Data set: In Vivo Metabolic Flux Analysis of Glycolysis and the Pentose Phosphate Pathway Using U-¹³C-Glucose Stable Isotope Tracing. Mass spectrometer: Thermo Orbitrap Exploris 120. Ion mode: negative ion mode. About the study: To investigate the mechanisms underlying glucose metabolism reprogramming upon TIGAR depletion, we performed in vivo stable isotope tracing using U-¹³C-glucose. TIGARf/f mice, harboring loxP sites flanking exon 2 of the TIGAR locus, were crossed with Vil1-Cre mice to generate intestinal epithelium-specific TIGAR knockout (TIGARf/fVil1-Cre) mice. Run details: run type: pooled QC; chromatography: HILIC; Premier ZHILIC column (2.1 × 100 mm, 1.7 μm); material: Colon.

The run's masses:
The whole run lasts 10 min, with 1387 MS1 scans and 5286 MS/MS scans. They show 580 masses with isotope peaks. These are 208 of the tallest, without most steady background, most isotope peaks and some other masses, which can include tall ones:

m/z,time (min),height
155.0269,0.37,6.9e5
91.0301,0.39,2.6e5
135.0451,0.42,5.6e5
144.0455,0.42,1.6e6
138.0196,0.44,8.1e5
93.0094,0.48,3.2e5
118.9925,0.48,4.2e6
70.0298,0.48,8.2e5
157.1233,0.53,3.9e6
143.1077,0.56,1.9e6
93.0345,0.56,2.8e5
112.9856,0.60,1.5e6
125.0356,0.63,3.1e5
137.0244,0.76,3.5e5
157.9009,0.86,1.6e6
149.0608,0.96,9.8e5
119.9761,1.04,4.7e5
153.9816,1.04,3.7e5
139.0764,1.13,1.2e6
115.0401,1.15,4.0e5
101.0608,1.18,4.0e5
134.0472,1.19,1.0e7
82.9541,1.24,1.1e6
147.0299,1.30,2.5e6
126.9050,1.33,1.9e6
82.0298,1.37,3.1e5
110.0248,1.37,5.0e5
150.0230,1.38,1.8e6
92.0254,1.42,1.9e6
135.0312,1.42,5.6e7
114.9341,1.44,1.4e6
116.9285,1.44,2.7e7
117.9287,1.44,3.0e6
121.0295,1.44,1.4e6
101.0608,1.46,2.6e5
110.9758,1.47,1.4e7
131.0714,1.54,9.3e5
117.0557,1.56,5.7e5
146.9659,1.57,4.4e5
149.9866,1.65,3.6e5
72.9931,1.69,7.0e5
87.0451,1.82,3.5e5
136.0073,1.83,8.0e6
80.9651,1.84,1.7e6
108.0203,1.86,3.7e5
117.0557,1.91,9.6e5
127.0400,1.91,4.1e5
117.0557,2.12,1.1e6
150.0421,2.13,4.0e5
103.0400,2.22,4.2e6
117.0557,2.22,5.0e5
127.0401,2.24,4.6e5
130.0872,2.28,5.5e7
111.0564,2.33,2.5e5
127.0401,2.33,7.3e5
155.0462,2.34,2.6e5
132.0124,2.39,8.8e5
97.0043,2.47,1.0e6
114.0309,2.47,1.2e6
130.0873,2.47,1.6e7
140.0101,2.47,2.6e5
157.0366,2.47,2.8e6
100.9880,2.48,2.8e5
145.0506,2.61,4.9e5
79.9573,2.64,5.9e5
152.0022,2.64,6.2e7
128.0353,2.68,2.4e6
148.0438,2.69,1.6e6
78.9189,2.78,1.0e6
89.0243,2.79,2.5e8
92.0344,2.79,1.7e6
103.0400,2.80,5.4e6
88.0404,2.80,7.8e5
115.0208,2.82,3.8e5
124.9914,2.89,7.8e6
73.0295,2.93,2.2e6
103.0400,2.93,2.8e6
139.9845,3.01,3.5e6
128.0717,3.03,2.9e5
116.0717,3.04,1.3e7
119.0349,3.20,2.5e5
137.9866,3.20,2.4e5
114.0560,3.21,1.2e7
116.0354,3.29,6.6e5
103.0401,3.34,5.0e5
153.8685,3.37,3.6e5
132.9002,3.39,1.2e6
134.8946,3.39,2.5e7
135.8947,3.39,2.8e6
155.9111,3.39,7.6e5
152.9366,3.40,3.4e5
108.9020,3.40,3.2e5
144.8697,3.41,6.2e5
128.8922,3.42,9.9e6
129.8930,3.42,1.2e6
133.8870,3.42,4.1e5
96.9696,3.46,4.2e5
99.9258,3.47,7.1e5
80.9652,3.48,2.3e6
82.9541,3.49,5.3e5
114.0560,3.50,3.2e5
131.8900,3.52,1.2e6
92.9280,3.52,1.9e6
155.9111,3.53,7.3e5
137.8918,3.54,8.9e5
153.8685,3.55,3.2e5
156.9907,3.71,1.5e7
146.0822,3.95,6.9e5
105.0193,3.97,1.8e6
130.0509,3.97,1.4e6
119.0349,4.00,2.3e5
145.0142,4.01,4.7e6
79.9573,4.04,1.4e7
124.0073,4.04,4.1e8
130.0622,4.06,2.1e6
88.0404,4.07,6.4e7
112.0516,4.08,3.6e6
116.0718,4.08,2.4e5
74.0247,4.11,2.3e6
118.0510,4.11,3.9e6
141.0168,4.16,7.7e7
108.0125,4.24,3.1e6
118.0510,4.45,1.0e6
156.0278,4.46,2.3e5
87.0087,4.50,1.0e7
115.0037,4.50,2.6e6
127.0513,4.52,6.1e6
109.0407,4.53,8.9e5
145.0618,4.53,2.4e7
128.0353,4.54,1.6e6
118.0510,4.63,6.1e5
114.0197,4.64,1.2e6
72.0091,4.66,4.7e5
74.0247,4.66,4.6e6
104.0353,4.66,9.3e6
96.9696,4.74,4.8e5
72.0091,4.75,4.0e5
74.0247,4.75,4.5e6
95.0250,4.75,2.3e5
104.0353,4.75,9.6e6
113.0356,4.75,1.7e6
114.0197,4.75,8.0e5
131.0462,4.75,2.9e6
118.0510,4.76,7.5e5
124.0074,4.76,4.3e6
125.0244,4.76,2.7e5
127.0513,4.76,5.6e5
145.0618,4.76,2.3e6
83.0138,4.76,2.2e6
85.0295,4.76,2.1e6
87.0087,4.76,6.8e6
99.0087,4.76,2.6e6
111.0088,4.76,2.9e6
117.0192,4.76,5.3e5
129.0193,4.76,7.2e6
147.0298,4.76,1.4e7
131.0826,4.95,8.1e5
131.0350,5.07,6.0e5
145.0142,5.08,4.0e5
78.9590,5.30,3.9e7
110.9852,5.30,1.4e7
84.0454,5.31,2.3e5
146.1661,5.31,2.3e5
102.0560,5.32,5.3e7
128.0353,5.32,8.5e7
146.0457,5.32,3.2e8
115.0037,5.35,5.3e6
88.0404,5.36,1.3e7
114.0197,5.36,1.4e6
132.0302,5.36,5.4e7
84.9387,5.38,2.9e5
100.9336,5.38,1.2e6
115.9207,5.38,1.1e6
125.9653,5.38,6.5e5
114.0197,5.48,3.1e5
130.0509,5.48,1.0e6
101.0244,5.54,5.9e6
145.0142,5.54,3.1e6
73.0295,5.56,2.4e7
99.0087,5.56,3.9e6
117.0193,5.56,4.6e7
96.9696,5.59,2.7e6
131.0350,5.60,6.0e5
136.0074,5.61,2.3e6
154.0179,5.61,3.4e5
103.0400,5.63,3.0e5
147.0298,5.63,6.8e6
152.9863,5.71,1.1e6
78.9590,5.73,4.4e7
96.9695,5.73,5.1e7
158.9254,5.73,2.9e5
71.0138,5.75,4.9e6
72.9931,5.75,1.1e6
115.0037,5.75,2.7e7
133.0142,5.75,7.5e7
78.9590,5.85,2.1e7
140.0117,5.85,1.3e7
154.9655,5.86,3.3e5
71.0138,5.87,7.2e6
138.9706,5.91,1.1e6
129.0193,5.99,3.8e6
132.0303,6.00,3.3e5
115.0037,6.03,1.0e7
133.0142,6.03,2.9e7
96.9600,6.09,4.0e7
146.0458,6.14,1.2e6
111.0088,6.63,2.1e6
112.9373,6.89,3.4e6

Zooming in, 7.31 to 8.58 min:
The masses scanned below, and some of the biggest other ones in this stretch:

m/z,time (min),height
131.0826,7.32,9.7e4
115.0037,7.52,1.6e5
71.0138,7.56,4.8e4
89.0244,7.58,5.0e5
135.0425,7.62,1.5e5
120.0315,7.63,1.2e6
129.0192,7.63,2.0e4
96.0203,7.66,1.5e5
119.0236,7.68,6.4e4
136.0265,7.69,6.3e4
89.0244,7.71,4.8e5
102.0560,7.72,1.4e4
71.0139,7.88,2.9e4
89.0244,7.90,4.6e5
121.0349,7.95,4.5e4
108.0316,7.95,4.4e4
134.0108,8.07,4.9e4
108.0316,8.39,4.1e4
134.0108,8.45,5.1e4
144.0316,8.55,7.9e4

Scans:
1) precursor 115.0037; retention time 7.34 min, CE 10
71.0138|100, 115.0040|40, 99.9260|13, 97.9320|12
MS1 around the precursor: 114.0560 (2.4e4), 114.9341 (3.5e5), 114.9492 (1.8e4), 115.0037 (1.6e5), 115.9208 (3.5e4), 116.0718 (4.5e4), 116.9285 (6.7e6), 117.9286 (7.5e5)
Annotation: C4H3O4-; most likely C4H4O4 as [M-H]-. No structure assigned.
Chance of each structure for C4H4O4 [M-H]-: 0.16 Fumaric acid, O=C(O)C=CC(=O)O | 0.03 3-hydroxy-4-oxobut-2-enoic acid, O=CC(O)=CC(=O)O | 0.81 something else

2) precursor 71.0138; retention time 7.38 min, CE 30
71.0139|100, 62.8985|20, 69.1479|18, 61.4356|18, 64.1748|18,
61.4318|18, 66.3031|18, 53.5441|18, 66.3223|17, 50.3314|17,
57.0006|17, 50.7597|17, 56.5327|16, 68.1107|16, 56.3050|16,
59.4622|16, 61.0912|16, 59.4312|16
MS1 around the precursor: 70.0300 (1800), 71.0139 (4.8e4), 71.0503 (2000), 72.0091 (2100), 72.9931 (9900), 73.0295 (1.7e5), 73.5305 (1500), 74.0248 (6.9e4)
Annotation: Ion formula probably C3H3O2-. Some main peaks are unassigned, so the spectrum may be mixed.

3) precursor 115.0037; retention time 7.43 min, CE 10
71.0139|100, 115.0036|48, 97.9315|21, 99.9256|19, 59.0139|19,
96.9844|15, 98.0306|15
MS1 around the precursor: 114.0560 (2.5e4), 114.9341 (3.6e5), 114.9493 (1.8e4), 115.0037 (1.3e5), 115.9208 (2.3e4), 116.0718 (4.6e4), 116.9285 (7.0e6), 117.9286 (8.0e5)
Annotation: Assigned product ions: 71.0139 C3H3O2-, 59.0139 C2H3O2-. C4H3O4-; most likely C4H4O4 as [M-H]-. No structure assigned.
Chance of each structure for C4H4O4 [M-H]-: 0.17 Fumaric acid, O=C(O)C=CC(=O)O | 0.05 4-hydroxy-5-methyl-1,3-dioxol-2-one, Cc1oc(=O)oc1O | 0.04 3-hydroxy-4-oxobut-2-enoic acid, O=CC(O)=CC(=O)O | 0.74 something else

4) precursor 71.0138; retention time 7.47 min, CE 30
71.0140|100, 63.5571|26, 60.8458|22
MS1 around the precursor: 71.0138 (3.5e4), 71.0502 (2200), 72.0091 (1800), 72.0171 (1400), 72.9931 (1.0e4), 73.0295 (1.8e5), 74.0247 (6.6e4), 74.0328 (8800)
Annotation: Ion formula probably C3H3O2-. A better scan would help confirm this.

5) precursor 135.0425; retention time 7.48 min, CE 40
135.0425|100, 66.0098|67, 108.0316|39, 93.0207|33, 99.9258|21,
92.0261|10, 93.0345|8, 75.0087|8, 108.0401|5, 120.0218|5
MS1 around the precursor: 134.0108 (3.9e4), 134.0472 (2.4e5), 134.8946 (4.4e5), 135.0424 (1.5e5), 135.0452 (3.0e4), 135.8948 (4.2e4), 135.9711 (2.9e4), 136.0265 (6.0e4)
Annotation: C4H3N6-; most likely C4H4N6 as [M-H]-. No structure assigned.

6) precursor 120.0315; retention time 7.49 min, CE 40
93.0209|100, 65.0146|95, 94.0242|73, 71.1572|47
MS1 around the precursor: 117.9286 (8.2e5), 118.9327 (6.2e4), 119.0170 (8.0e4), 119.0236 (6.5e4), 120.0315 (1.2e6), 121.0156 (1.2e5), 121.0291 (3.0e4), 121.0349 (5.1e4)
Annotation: Precursor loses HCN to 93.0209. C4H2N5-; most likely C4H3N5 as [M-H]-. No structure assigned.

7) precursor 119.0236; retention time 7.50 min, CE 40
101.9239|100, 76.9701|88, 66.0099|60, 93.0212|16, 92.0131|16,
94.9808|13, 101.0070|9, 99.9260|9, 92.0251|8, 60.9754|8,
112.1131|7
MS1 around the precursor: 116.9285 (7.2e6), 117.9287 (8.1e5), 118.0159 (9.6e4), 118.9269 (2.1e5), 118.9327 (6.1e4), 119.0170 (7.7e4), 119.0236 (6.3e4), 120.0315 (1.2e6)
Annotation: Not annotated. The spectrum may be mixed.

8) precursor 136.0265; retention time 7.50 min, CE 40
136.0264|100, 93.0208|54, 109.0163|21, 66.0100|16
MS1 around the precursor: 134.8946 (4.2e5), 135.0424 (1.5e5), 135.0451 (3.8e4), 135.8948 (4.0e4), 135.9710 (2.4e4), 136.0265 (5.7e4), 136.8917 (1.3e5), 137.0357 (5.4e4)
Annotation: Ion formula C4H2N5O-; adduct and structure open.

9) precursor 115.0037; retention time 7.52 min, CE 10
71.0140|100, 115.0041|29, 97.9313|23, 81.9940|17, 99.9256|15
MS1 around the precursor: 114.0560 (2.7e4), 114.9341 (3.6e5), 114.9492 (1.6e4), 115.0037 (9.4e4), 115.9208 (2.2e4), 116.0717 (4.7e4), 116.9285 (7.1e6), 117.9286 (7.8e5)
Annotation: Precursor loses CO2 to 71.0140. C4H3O4-; most likely C4H4O4 as [M-H]-. No structure assigned. The spectrum may be mixed.
Chance of each structure for C4H4O4 [M-H]-: 0.32 Fumaric acid, O=C(O)C=CC(=O)O | 0.04 3-hydroxy-4-oxobut-2-enoic acid, O=CC(O)=CC(=O)O | 0.03 2-methyl-3-oxooxirane-2-carboxylic acid, CC1(C(=O)O)OC1=O | 0.61 something else

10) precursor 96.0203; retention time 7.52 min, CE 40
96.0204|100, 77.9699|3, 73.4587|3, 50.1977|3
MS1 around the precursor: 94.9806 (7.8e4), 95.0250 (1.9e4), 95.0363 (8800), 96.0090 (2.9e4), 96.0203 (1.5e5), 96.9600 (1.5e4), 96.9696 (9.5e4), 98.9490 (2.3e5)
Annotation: Ion formula C3H2N3O-; adduct and structure open. A better scan would help confirm this.

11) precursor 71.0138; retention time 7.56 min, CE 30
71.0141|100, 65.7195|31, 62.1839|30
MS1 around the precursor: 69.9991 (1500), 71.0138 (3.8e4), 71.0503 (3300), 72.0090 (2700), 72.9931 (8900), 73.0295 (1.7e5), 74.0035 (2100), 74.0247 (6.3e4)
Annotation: Ion formula probably C3H3O2-. A better scan would help confirm this.

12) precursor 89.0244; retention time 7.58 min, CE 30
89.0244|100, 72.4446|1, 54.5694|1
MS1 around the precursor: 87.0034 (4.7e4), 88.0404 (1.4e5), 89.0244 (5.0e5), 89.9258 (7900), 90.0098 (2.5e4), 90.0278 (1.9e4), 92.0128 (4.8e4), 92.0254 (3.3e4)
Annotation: Ion formula C3H5O3-; adduct and structure open. A better scan would help confirm this.

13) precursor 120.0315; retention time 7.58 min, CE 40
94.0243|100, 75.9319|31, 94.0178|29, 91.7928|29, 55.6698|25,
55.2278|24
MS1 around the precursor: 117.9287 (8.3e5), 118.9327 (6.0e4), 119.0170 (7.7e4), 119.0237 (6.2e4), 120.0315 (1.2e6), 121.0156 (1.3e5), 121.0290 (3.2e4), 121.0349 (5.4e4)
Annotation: Ion formula C4H2N5-; adduct and structure open. A better scan would help confirm this. Some main peaks are unassigned, so the spectrum may be mixed.

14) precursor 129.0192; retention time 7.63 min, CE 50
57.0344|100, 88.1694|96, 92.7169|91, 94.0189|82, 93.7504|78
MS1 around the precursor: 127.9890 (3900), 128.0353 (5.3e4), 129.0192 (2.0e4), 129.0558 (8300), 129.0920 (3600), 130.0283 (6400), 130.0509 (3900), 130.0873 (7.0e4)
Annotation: Ion formula C5H5O4-; adduct and structure open. A better scan would help confirm this. Some main peaks are unassigned, so the spectrum may be mixed.

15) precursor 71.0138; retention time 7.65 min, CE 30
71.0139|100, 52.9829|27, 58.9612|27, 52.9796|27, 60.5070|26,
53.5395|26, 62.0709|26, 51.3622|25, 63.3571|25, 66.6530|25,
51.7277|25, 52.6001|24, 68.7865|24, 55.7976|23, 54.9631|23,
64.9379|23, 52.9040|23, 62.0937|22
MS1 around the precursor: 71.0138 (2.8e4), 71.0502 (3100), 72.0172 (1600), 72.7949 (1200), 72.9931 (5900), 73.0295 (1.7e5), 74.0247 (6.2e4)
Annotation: Ion formula probably C3H3O2-. Some main peaks are unassigned, so the spectrum may be mixed.

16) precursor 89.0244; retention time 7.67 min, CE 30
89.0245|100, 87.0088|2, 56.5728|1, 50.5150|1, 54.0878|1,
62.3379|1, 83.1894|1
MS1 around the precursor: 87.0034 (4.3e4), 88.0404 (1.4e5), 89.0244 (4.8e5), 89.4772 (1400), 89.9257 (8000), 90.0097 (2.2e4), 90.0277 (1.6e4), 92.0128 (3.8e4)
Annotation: Ion formula C3H5O3-; adduct and structure open. A better scan would help confirm this.

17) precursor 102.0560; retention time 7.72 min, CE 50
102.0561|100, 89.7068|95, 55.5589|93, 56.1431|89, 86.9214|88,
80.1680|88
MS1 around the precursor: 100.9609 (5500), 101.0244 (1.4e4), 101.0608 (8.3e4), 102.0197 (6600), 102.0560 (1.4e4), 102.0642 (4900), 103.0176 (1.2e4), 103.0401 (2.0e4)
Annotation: Ion formula probably C4H8NO2-. A better scan would help confirm this. Some main peaks are unassigned, so the spectrum may be mixed. The spectrum may be mixed.

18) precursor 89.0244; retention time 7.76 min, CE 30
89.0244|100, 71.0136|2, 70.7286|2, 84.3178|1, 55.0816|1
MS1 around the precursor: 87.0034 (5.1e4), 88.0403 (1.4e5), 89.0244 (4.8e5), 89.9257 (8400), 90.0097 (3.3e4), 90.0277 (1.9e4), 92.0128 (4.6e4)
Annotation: Precursor loses H2O to 71.0136. Tentatively Lactic acid, CC(O)C(=O)O (C3H6O3, [M-H]-).

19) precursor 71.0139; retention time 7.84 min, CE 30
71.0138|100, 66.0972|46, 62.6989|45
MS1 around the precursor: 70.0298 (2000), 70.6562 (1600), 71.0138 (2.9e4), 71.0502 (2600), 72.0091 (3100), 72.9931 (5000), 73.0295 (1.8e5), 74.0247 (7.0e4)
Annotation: Ion formula C3H3O2-; adduct and structure open. A better scan would help confirm this.

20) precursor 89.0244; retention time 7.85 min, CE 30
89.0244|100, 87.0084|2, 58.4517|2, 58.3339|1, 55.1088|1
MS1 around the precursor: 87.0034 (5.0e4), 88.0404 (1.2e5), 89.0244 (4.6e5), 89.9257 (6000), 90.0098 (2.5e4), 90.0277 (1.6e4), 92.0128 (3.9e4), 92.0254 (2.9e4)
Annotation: Ion formula C3H5O3-; adduct and structure open. A better scan would help confirm this.

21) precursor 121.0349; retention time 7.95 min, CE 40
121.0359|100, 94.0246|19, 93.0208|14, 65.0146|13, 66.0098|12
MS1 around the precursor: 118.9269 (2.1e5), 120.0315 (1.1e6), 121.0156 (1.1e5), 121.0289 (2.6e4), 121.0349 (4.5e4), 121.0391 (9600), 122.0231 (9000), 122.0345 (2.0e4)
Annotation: Precursor loses HCN to 94.0246. C4H2N5-; most likely C4H3N5 as [M-H]-. No structure assigned. What was isolated is the M+1 isotope of that ion. The spectrum may be mixed.

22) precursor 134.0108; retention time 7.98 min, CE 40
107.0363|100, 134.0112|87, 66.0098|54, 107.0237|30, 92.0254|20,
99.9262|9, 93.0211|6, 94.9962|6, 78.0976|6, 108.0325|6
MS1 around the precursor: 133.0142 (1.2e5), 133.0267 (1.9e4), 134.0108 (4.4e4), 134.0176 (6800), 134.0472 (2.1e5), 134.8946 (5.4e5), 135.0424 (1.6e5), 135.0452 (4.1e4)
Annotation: Unassigned. The spectrum may be mixed.

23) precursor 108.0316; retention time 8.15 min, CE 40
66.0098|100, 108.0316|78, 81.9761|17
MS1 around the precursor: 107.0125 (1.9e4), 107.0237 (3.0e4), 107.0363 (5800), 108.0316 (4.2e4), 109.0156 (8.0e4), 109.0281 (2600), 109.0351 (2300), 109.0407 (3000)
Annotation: Ion formula C3H2N5-; adduct and structure open. May be an in-source fragment.

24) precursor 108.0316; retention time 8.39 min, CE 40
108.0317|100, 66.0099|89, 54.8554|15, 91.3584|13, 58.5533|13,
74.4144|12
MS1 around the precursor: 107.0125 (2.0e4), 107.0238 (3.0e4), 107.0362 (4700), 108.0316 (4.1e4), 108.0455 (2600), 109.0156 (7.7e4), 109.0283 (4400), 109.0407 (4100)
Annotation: Ion formula C3H2N5-; adduct and structure open. May be an in-source fragment.

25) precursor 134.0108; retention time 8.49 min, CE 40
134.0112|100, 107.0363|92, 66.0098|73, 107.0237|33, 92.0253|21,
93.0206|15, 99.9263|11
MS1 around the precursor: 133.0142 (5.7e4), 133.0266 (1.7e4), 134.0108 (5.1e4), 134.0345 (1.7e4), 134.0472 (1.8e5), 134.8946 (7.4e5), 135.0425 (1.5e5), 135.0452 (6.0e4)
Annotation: Unassigned. The spectrum may be mixed.

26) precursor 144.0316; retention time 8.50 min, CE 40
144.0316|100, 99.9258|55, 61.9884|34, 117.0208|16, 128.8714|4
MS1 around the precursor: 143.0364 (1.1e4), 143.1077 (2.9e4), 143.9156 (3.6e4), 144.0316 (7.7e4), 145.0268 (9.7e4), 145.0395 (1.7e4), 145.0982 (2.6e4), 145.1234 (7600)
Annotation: Precursor loses HCN to 117.0208. Ion formula probably C6H2N5-.

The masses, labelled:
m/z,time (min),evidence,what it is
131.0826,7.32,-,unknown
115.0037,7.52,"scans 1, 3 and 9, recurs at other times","probably C4H4O4 [M-H]- (perhaps background, or a peak's tail)"
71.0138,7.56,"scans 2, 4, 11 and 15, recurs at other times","tentatively C3H3O2- (the spectrum may be mixed) (perhaps background, or a peak's tail)"
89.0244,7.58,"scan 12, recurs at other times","probably C3H5O3- (perhaps background, or a peak's tail)"
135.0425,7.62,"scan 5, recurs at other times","probably C4H4N6 [M-H]- (perhaps background, or a peak's tail)"
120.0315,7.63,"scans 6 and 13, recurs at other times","probably C4H3N5 [M-H]- (perhaps background, or a peak's tail)"
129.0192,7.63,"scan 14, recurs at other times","probably C5H5O4- (the spectrum may be mixed) (perhaps background, or a peak's tail)"
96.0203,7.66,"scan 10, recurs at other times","probably C3H2N3O- (perhaps background, or a peak's tail)"
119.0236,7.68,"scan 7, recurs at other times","unknown (perhaps background, or a peak's tail)"
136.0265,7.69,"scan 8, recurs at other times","C4H2N5O- (perhaps background, or a peak's tail)"
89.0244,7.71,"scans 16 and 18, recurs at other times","tentatively Lactic acid, C3H6O3 [M-H]- (perhaps background, or a peak's tail)"
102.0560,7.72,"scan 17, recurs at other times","tentatively C4H8NO2- (the spectrum may be mixed) (perhaps background, or a peak's tail)"
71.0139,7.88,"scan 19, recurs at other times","probably C3H3O2- (perhaps background, or a peak's tail)"
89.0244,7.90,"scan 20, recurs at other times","probably C3H5O3- (perhaps background, or a peak's tail)"
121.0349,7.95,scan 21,perhaps an isotope peak of C4H2N5-
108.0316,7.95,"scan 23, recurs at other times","probably C3H2N5- (perhaps background, or a peak's tail)"
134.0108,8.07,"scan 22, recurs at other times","unknown (perhaps background, or a peak's tail)"
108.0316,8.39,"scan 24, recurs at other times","probably C3H2N5- (perhaps background, or a peak's tail)"
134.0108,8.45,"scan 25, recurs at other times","unknown (perhaps background, or a peak's tail)"
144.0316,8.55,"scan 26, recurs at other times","tentatively C6H2N5- (perhaps background, or a peak's tail)"